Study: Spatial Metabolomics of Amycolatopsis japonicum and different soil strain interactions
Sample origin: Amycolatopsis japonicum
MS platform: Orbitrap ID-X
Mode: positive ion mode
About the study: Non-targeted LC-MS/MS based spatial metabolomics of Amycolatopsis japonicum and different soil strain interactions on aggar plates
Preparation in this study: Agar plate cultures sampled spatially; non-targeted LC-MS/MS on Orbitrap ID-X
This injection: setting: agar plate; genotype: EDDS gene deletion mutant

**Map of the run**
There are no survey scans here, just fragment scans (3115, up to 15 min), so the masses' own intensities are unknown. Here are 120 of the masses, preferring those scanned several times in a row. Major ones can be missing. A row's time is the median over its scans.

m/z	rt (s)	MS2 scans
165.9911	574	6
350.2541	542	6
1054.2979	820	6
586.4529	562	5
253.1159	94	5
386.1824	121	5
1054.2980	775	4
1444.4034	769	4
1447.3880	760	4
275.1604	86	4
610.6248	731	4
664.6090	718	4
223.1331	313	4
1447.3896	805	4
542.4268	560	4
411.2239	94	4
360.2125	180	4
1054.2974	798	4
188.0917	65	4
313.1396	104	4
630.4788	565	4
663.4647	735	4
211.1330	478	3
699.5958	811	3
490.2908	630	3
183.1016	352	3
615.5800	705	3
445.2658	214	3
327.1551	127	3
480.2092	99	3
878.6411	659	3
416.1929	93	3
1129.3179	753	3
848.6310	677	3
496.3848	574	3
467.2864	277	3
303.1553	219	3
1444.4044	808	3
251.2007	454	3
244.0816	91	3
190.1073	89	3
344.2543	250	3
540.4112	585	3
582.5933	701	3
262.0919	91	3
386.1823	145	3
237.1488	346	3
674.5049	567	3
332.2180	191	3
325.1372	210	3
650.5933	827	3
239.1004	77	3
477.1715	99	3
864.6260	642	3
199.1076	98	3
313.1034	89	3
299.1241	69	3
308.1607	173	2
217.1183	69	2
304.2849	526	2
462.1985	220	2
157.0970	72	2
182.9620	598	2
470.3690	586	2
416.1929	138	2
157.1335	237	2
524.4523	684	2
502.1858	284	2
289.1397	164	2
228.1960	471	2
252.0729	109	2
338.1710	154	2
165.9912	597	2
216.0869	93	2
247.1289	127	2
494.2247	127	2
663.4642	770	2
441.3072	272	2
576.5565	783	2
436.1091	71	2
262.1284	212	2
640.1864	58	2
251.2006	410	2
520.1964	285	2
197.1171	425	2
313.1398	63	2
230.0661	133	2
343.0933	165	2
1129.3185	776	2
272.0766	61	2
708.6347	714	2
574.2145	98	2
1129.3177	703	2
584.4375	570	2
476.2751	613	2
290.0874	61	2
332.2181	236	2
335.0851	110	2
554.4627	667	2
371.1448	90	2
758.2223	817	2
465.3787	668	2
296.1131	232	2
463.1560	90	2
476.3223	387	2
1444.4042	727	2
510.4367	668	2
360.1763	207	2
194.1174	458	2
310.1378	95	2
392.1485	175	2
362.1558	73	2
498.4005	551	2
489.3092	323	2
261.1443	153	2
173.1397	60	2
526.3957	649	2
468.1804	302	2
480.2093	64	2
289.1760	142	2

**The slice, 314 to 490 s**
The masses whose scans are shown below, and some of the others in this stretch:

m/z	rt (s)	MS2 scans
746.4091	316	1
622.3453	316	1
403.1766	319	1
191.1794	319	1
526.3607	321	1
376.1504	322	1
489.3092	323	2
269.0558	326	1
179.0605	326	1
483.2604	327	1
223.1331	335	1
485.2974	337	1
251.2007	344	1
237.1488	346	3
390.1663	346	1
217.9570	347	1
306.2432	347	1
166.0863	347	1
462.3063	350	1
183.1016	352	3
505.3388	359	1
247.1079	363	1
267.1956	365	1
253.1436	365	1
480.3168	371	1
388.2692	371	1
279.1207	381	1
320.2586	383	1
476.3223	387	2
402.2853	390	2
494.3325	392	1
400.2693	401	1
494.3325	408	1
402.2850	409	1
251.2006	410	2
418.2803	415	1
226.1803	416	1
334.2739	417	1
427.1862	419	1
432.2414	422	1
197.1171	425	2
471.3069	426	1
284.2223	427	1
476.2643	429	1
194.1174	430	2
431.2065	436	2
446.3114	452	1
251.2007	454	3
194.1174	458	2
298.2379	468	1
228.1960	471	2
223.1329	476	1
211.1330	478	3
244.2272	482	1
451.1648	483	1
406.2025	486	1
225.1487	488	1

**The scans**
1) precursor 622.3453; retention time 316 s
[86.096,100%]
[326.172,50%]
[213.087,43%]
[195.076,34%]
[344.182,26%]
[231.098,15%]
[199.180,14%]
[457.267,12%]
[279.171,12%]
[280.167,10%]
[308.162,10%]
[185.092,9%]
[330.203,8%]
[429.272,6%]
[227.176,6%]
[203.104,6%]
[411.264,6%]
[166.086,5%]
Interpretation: Ion C30H48N5O9+, likely [M+H]+ of C30H47N5O9; structure open. Confidence 0.72.
Structure candidates for C30H47N5O9 [M+H]+, most likely first:
- CCC(C)C(NC(=O)C(NC(=O)C(N)CCC(=O)O)C(C)O)C(=O)NC(C(=O)NC(Cc1ccccc1)C(=O)O)C(C)CC (in silico): 8%
- CCC(C)C(NC(=O)C(CC(C)C)NC(=O)C(NC(=O)C(N)CCC(=O)O)C(C)O)C(=O)NC(Cc1ccccc1)C(=O)O (in silico): 3%
- none of these: 89%
Annotated peaks:
- 86.096: C5H12N+
- 166.086: C9H12NO2+
- 185.092: C8H13N2O3+
- 195.076: C9H11N2O3+
- 199.180: C11H23N2O+
- 213.087: C9H13N2O4+
- 227.176: C12H23N2O2+
- 231.098: C9H15N2O5+
- 326.172: C15H24N3O5+
- 411.264: C25H35N2O3+

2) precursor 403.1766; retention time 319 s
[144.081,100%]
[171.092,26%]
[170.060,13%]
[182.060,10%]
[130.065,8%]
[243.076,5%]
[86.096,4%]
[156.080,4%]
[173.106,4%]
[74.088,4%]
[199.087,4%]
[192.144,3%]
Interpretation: Formula candidates: C23H23N4O3+ 0.68. The first would be C23H22N4O3 as [M+H]+. If C23H23N4O3+: fragment formulas: 243.076 C13H11N2O3+, 182.060 C12H8NO+, 171.092 C11H11N2+, 170.060 C11H8NO+, 144.081 C10H10N+, 130.065 C9H8N+, 86.096 C5H12N+. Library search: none.

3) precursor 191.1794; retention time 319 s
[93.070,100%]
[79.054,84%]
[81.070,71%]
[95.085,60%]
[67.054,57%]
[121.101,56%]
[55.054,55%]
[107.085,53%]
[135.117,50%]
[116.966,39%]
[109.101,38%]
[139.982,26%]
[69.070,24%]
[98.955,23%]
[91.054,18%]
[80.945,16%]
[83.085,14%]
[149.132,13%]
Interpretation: The ion is C14H23+. Confidence 1.00.
Annotated peaks:
- 55.054: C4H7+
- 67.054: C5H7+
- 69.070: C5H9+
- 79.054: C6H7+
- 81.070: C6H9+
- 83.085: C6H11+
- 91.054: C7H7+
- 93.070: C7H9+
- 95.085: C7H11+
- 107.085: C8H11+
- 109.101: C8H13+
- 121.101: C9H13+
- 135.117: C10H15+
- 149.132: C11H17+

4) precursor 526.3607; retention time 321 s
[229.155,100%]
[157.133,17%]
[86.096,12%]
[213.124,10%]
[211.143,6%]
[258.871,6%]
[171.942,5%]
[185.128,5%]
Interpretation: The ion is C26H48N5O6+. Confidence 0.99.
Annotated peaks:
- 86.096: C5H12N+
- 157.133: C8H17N2O+
- 185.128: C9H17N2O2+
- 211.143: C11H19N2O2+
- 213.124: C10H17N2O3+
- 229.155: C11H21N2O3+

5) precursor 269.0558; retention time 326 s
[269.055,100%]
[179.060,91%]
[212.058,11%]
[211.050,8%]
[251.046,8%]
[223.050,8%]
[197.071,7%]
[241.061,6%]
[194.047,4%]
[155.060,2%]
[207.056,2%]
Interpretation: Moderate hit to Phenazine-1,6-dicarboxylic acid, O=C(O)c1cccc2nc3c(C(=O)O)cccc3nc12; C14H8N2O4 as [M+H]+. The formula is firmer than the structure.
Annotated peaks:
- 155.060: C10H7N2+
- 179.060: C12H7N2+
- 197.071: C12H9N2O+
- 211.050: C12H7N2O2+
- 212.058: C12H8N2O2+•
- 223.050: C13H7N2O2+
- 241.061: C13H9N2O3+
- 269.055: C14H9N2O4+ (precursor)

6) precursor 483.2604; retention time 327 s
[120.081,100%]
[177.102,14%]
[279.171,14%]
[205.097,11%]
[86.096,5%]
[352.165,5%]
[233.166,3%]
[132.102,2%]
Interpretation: Ion C26H35N4O5+, likely [M+H]+ of C26H34N4O5; structure open. Confidence 1.00.
Annotated peaks:
- 86.096: C5H12N+
- 120.081: C8H10N+
- 177.102: C10H13N2O+
- 205.097: C11H13N2O2+
- 352.165: C20H22N3O3+

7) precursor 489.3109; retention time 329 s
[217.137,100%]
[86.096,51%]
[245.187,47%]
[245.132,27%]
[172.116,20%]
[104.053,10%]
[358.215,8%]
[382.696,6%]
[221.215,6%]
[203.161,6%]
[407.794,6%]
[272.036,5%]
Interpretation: Ion C23H45N4O5S+, likely [M+H]+ of C23H44N4O5S; structure open. Confidence 0.96.
Annotated peaks:
- 86.096: C5H12N+
- 104.053: C4H10NS+
- 172.116: C9H18NS+
- 217.137: C10H21N2OS+
- 245.187: C12H25N2O3+
- 358.215: C17H32N3O3S+

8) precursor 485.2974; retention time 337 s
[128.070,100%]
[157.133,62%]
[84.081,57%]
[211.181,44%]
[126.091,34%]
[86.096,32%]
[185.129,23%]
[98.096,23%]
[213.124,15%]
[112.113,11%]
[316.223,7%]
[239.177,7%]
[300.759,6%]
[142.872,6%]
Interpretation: By mass alone: 157.133 C8H17N2O+, 128.070 C6H10NO2+, 126.091 C7H12NO+, 98.096 C6H12N+, 86.096 C5H12N+, 84.081 C5H10N+. Possible markers: 86.096 (leucine or isoleucine immonium), 84.081 (lysine or pipecolate immonium). Formula candidates: C23H41N4O7+ 0.09. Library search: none.

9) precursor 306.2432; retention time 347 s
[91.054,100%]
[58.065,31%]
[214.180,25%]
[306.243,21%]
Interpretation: Ion C19H32NO2+, likely [M]+ of C19H32NO2; structure open. Confidence 0.98. Likely class: Benzene and substituted derivatives.
Structure candidates for C19H32NO2 [M]+, most likely first:
- C[N+](C)(CCCCCCCCCC(=O)O)Cc1ccccc1 (in silico): 21%
- none of these: 79%
Annotated peaks:
- 58.065: C3H8N+
- 91.054: C7H7+
- 214.180: C12H24NO2+
- 306.243: C19H32NO2+ (precursor)

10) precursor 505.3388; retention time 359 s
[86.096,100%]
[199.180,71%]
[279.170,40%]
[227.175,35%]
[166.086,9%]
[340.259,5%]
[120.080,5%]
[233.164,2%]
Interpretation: [M+H]+ of C27H44N4O5; a weak lead is CC(C)CC(N)C(=O)NC(CC(C)C)C(=O)NC(CC(C)C)C(=O)NC(Cc1ccccc1)C(=O)O or something close to it. Confidence 0.52.
Structure candidates for C27H44N4O5 [M+H]+, most likely first:
- CC(C)CC(N)C(=O)NC(CC(C)C)C(=O)NC(CC(C)C)C(=O)NC(Cc1ccccc1)C(=O)O: 16%
- CCC(C)C(N)C(=O)NC(C(=O)NC(C(=O)NC(Cc1ccccc1)C(=O)O)C(C)CC)C(C)CC: 6%
- none of these: 78%
Annotated peaks:
- 86.096: C5H12N+
- 120.080: C8H10N+
- 166.086: C9H12NO2+
- 199.180: C11H23N2O+
- 227.175: C12H23N2O2+
- 279.170: C15H23N2O3+
- 340.259: C18H34N3O3+

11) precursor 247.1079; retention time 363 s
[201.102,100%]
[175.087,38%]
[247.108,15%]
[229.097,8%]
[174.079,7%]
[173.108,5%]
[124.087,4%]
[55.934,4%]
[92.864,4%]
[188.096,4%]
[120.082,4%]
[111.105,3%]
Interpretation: Ion C13H15N2O3+, likely [M+H]+ of C13H14N2O3; structure open. Confidence 0.97.
Structure candidates for C13H14N2O3 [M+H]+, most likely first:
- Cc1nc2cccc(OC(C)C(=O)O)c2nc1C (in silico): 6%
- 2-[(6-methoxyquinolin-8-yl)amino]propanoic acid, COc1cc(NC(C)C(=O)O)c2ncccc2c1: 4%
- none of these: 90%
Annotated peaks:
- 173.108: C11H13N2+
- 175.087: C10H11N2O+
- 201.102: C12H13N2O+
- 229.097: C13H13N2O2+
- 247.108: C13H15N2O3+ (precursor)

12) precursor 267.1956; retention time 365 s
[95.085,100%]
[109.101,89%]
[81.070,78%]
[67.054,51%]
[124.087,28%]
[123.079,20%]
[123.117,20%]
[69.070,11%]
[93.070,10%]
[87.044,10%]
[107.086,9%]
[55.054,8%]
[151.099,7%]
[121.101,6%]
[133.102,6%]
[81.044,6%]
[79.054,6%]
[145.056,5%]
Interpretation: The ion is C16H27O3+. Confidence 0.99.
Annotated peaks:
- 55.054: C4H7+
- 67.054: C5H7+
- 69.070: C5H9+
- 79.054: C6H7+
- 81.070: C6H9+
- 87.044: C4H7O2+
- 93.070: C7H9+
- 95.085: C7H11+
- 107.086: C8H11+
- 109.101: C8H13+
- 121.101: C9H13+
- 123.117: C9H15+
- 133.102: C10H13+

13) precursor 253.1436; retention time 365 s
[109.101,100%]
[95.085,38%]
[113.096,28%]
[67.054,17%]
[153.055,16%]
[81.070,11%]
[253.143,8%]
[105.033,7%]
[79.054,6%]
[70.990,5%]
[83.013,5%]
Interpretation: Ion C14H21O4+, likely [M+H]+ of C14H20O4; structure open. Confidence 0.86.
Structure candidates for C14H20O4 [M+H]+, most likely first:
- 4-hydroxy-3-methyl-6-[(5R)-5-methyl-6-oxoheptyl]pyran-2-one, CC(=O)C(C)CCCCc1cc(O)c(C)c(=O)o1: 44%
- none of these: 56%
Annotated peaks:
- 67.054: C5H7+
- 79.054: C6H7+
- 81.070: C6H9+
- 83.013: C4H3O2+
- 95.085: C7H11+
- 105.033: C7H5O+
- 109.101: C8H13+
- 113.096: C7H13O+
- 153.055: C8H9O3+
- 253.143: C14H21O4+ (precursor)

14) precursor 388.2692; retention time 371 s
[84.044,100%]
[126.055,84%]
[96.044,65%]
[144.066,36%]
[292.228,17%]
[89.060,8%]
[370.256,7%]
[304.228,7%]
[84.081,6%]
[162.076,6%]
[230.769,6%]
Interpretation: The ion is C20H38NO6+. Confidence 0.96.
Annotated peaks:
- 84.044: C4H6NO+
- 84.081: C5H10N+
- 89.060: C4H9O2+
- 96.044: C5H6NO+
- 126.055: C6H8NO2+
- 144.066: C6H10NO3+
- 162.076: C6H12NO4+
- 292.228: C18H30NO2+

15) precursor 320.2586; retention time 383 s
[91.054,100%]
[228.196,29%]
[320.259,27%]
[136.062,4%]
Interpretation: Ion C20H34NO2+, likely [M]+ of C20H34NO2; structure open. Confidence 0.84.
Structure candidates for C20H34NO2 [M]+, most likely first:
- C[N+](C)(CCCCCCCCCCC(=O)O)Cc1ccccc1 (in silico): 20%
- none of these: 80%
Annotated peaks:
- 91.054: C7H7+
- 228.196: C13H26NO2+
- 320.259: C20H34NO2+ (precursor)

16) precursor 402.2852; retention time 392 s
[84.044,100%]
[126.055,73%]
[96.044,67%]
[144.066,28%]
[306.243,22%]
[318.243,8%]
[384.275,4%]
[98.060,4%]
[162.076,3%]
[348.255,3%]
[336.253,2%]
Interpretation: The ion is C21H40NO6+. Confidence 1.00.
Annotated peaks:
- 84.044: C4H6NO+
- 96.044: C5H6NO+
- 126.055: C6H8NO2+
- 144.066: C6H10NO3+
- 318.243: C20H32NO2+

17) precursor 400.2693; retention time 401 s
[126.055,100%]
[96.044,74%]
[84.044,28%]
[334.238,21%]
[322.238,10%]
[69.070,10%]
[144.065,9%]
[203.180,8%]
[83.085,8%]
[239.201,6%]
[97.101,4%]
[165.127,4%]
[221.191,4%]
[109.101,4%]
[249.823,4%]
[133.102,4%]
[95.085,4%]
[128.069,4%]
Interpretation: The ion is C21H38NO6+. Confidence 0.97.
Annotated peaks:
- 69.070: C5H9+
- 83.085: C6H11+
- 84.044: C4H6NO+
- 96.044: C5H6NO+
- 97.101: C7H13+
- 126.055: C6H8NO2+
- 144.065: C6H10NO3+
- 165.127: C11H17O+
- 203.180: C15H23+
- 221.191: C15H25O+
- 239.201: C15H27O2+
- 322.238: C19H32NO3+
- 334.238: C20H32NO3+

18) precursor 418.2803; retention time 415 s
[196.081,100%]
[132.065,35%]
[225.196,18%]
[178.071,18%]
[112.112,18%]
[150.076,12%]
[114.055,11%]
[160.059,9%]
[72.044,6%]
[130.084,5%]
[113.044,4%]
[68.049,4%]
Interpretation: Ion C21H40NO7+, likely [M+H]+ of C21H39NO7; structure open. Confidence 0.90.
Annotated peaks:
- 68.049: C4H6N+
- 72.044: C3H6NO+
- 112.112: C7H14N+
- 114.055: C5H8NO2+
- 132.065: C5H10NO3+
- 150.076: C5H12NO4+
- 178.071: C6H12NO5+
- 196.081: C6H14NO6+

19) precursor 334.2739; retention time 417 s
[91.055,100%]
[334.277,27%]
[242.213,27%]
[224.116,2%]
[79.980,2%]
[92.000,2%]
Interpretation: The ion is C21H36NO2+. Confidence 0.98.
Annotated peaks:
- 91.055: C7H7+
- 334.277: C21H36NO2+ (precursor)

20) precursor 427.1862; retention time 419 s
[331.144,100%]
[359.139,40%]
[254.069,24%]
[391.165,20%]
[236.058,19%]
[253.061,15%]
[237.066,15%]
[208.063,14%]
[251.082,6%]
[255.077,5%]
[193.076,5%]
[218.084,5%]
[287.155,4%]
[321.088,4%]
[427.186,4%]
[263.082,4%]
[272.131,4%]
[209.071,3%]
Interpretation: Ion C23H27N2O6+, likely [M+H]+ of C23H26N2O6; structure open. Confidence 1.00.
Annotated peaks:
- 193.076: C13H9N2+
- 208.063: C13H8N2O+•
- 236.058: C14H8N2O2+•
- 237.066: C14H9N2O2+
- 251.082: C15H11N2O2+
- 253.061: C14H9N2O3+
- 254.069: C14H10N2O3+•
- 255.077: C14H11N2O3+
- 331.144: C21H19N2O2+
- 359.139: C22H19N2O3+
- 391.165: C23H23N2O4+
- 427.186: C23H27N2O6+ (precursor)

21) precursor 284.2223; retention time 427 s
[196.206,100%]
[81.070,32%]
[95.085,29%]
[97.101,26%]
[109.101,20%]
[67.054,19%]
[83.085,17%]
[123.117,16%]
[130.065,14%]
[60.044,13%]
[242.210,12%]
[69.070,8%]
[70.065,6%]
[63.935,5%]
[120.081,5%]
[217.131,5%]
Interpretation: Ion C16H30NO3+, likely [M+H]+ of C16H29NO3; structure open. Confidence 0.84. Likely class: Carboxylic acids and derivatives.
Structure candidates for C16H29NO3 [M+H]+, most likely first:
- CCCCC=CCCCCCCC(NC(C)=O)C(=O)O (in silico): 14%
- none of these: 86%
Annotated peaks:
- 60.044: C2H6NO+
- 67.054: C5H7+
- 69.070: C5H9+
- 70.065: C4H8N+
- 81.070: C6H9+
- 83.085: C6H11+
- 95.085: C7H11+
- 97.101: C7H13+
- 109.101: C8H13+
- 120.081: C8H10N+
- 123.117: C9H15+
- 130.065: C9H8N+
- 196.206: C13H26N+
- 242.210: C14H28NO2+

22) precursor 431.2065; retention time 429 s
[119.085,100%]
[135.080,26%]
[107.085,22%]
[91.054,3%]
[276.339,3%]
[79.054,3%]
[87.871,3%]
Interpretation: The ion is C24H31O7+. Confidence 0.98.
Annotated peaks:
- 107.085: C8H11+
- 119.085: C9H11+
- 135.080: C9H11O+

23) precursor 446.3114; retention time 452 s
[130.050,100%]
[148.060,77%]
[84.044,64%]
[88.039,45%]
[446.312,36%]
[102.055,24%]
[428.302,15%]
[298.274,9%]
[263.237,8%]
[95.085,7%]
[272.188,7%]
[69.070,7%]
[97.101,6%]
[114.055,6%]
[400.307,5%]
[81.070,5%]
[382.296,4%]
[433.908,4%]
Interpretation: Ion C23H44NO7+, likely [M+H]+ of C23H43NO7; structure open. Confidence 0.97. Likely class: Carboxylic acids and derivatives.
Structure candidates for C23H43NO7 [M+H]+, most likely first:
- CCCCCCCCC(O)C(O)CCCCCCCC(=O)NC(CCC(=O)O)C(=O)O (in silico): 6%
- O=C(O)CCC(NC(=O)CC(O)CCCCCCCCCCCCCCCO)C(=O)O (in silico): 5%
- CCCCCC(OC(=O)CCC(N)C(=O)O)C(O)CCCCCCCCCCC(=O)O: 5%
- none of these: 84%
Annotated peaks:
- 69.070: C5H9+
- 81.070: C6H9+
- 84.044: C4H6NO+
- 88.039: C3H6NO2+
- 95.085: C7H11+
- 97.101: C7H13+
- 102.055: C4H8NO2+
- 114.055: C5H8NO2+
- 130.050: C5H8NO3+
- 148.060: C5H10NO4+
- 263.237: C18H31O+
- 298.274: C18H36NO2+
- 382.296: C22H40NO4+
- 446.312: C23H44NO7+ (precursor)

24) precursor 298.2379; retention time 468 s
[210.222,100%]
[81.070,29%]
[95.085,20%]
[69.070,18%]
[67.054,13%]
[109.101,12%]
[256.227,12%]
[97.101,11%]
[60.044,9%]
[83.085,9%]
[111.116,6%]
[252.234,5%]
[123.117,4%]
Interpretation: Ion C17H32NO3+, likely [M+H]+ of C17H31NO3; structure open. Confidence 0.97.
Annotated peaks:
- 60.044: C2H6NO+
- 67.054: C5H7+
- 69.070: C5H9+
- 81.070: C6H9+
- 83.085: C6H11+
- 95.085: C7H11+
- 97.101: C7H13+
- 109.101: C8H13+
- 111.116: C8H15+
- 123.117: C9H15+
- 210.222: C14H28N+
- 256.227: C15H30NO2+

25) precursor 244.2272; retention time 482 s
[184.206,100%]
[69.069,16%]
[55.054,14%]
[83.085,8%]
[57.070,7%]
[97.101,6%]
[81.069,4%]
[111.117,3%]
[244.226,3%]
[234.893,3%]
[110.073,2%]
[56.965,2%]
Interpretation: Ion C14H30NO2+, likely [M+H]+ of C14H29NO2; structure open. Confidence 0.98.
Annotated peaks:
- 55.054: C4H7+
- 57.070: C4H9+
- 69.069: C5H9+
- 83.085: C6H11+
- 97.101: C7H13+
- 184.206: C12H26N+
- 244.226: C14H30NO2+ (precursor)

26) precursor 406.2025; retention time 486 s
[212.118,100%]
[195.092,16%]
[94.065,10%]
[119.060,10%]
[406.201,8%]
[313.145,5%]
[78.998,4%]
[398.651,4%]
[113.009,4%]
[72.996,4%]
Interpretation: The ion is C26H24N5+. Confidence 0.98.
Annotated peaks:
- 94.065: C6H8N+
- 119.060: C7H7N2+
- 195.092: C13H11N2+
- 212.118: C13H14N3+
- 313.145: C20H17N4+
- 406.201: C26H24N5+ (precursor)

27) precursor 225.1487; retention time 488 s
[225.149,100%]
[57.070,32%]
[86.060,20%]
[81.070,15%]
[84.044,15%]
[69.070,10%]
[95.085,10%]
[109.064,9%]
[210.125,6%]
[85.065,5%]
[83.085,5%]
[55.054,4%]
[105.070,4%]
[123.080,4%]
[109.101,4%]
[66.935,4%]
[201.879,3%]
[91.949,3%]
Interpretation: Ion C13H21O3+, likely [M+H]+ of C13H20O3; structure open. Confidence 0.97. Likely class: Pyrans.
Annotated peaks:
- 55.054: C4H7+
- 57.070: C4H9+
- 69.070: C5H9+
- 81.070: C6H9+
- 83.085: C6H11+
- 85.065: C5H9O+
- 95.085: C7H11+
- 105.070: C8H9+
- 109.064: C7H9O+
- 109.101: C8H13+
- 123.080: C8H11O+
- 210.125: C12H18O3+•
- 225.149: C13H21O3+ (precursor)

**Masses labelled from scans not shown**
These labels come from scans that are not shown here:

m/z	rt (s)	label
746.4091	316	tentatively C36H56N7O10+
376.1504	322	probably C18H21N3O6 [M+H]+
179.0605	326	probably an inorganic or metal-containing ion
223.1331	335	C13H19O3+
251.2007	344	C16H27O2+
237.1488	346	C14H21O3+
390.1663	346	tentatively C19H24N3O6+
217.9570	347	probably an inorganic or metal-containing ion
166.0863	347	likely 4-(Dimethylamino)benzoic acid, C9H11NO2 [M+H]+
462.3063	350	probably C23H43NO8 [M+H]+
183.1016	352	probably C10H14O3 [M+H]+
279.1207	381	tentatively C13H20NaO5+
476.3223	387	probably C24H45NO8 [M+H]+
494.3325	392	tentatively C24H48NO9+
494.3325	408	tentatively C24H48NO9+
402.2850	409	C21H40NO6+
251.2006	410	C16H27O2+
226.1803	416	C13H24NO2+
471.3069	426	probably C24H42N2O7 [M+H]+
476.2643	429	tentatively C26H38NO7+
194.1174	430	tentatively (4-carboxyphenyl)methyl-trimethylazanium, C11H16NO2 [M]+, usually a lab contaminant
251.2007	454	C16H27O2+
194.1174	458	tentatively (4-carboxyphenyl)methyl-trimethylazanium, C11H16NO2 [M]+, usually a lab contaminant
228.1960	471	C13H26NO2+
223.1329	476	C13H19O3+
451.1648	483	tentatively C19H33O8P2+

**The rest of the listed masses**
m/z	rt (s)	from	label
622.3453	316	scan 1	probably C30H47N5O9 [M+H]+
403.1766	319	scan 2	no label
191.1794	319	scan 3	C14H23+
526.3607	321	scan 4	C26H48N5O6+
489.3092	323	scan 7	probably C23H44N4O5S [M+H]+
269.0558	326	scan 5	tentatively Phenazine-1,6-dicarboxylic acid or an isomer, C14H8N2O4 [M+H]+
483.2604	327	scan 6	probably C26H34N4O5 [M+H]+
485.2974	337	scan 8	no label
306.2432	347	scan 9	probably C19H32NO2 [M]+
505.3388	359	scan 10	tentatively CC(C)CC(N)C(=O)NC(CC(C)C)C(=O)NC(CC(C)C)C(=O)NC(Cc1ccccc1)C(=O)O or an isomer, C27H44N4O5 [M+H]+
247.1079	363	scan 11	probably C13H14N2O3 [M+H]+
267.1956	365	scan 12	C16H27O3+
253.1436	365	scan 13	probably C14H20O4 [M+H]+
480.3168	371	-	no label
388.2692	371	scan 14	C20H38NO6+
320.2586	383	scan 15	probably C20H34NO2 [M]+
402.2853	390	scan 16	C21H40NO6+
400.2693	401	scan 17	C21H38NO6+
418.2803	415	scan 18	probably C21H39NO7 [M+H]+
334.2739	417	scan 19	C21H36NO2+
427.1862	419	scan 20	probably C23H26N2O6 [M+H]+
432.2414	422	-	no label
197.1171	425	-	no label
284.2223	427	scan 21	probably C16H29NO3 [M+H]+
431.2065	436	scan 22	C24H31O7+
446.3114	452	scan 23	probably C23H43NO7 [M+H]+
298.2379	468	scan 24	probably C17H31NO3 [M+H]+
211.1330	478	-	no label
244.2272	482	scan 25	probably C14H29NO2 [M+H]+
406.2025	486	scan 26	C26H24N5+
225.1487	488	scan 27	probably C13H20O3 [M+H]+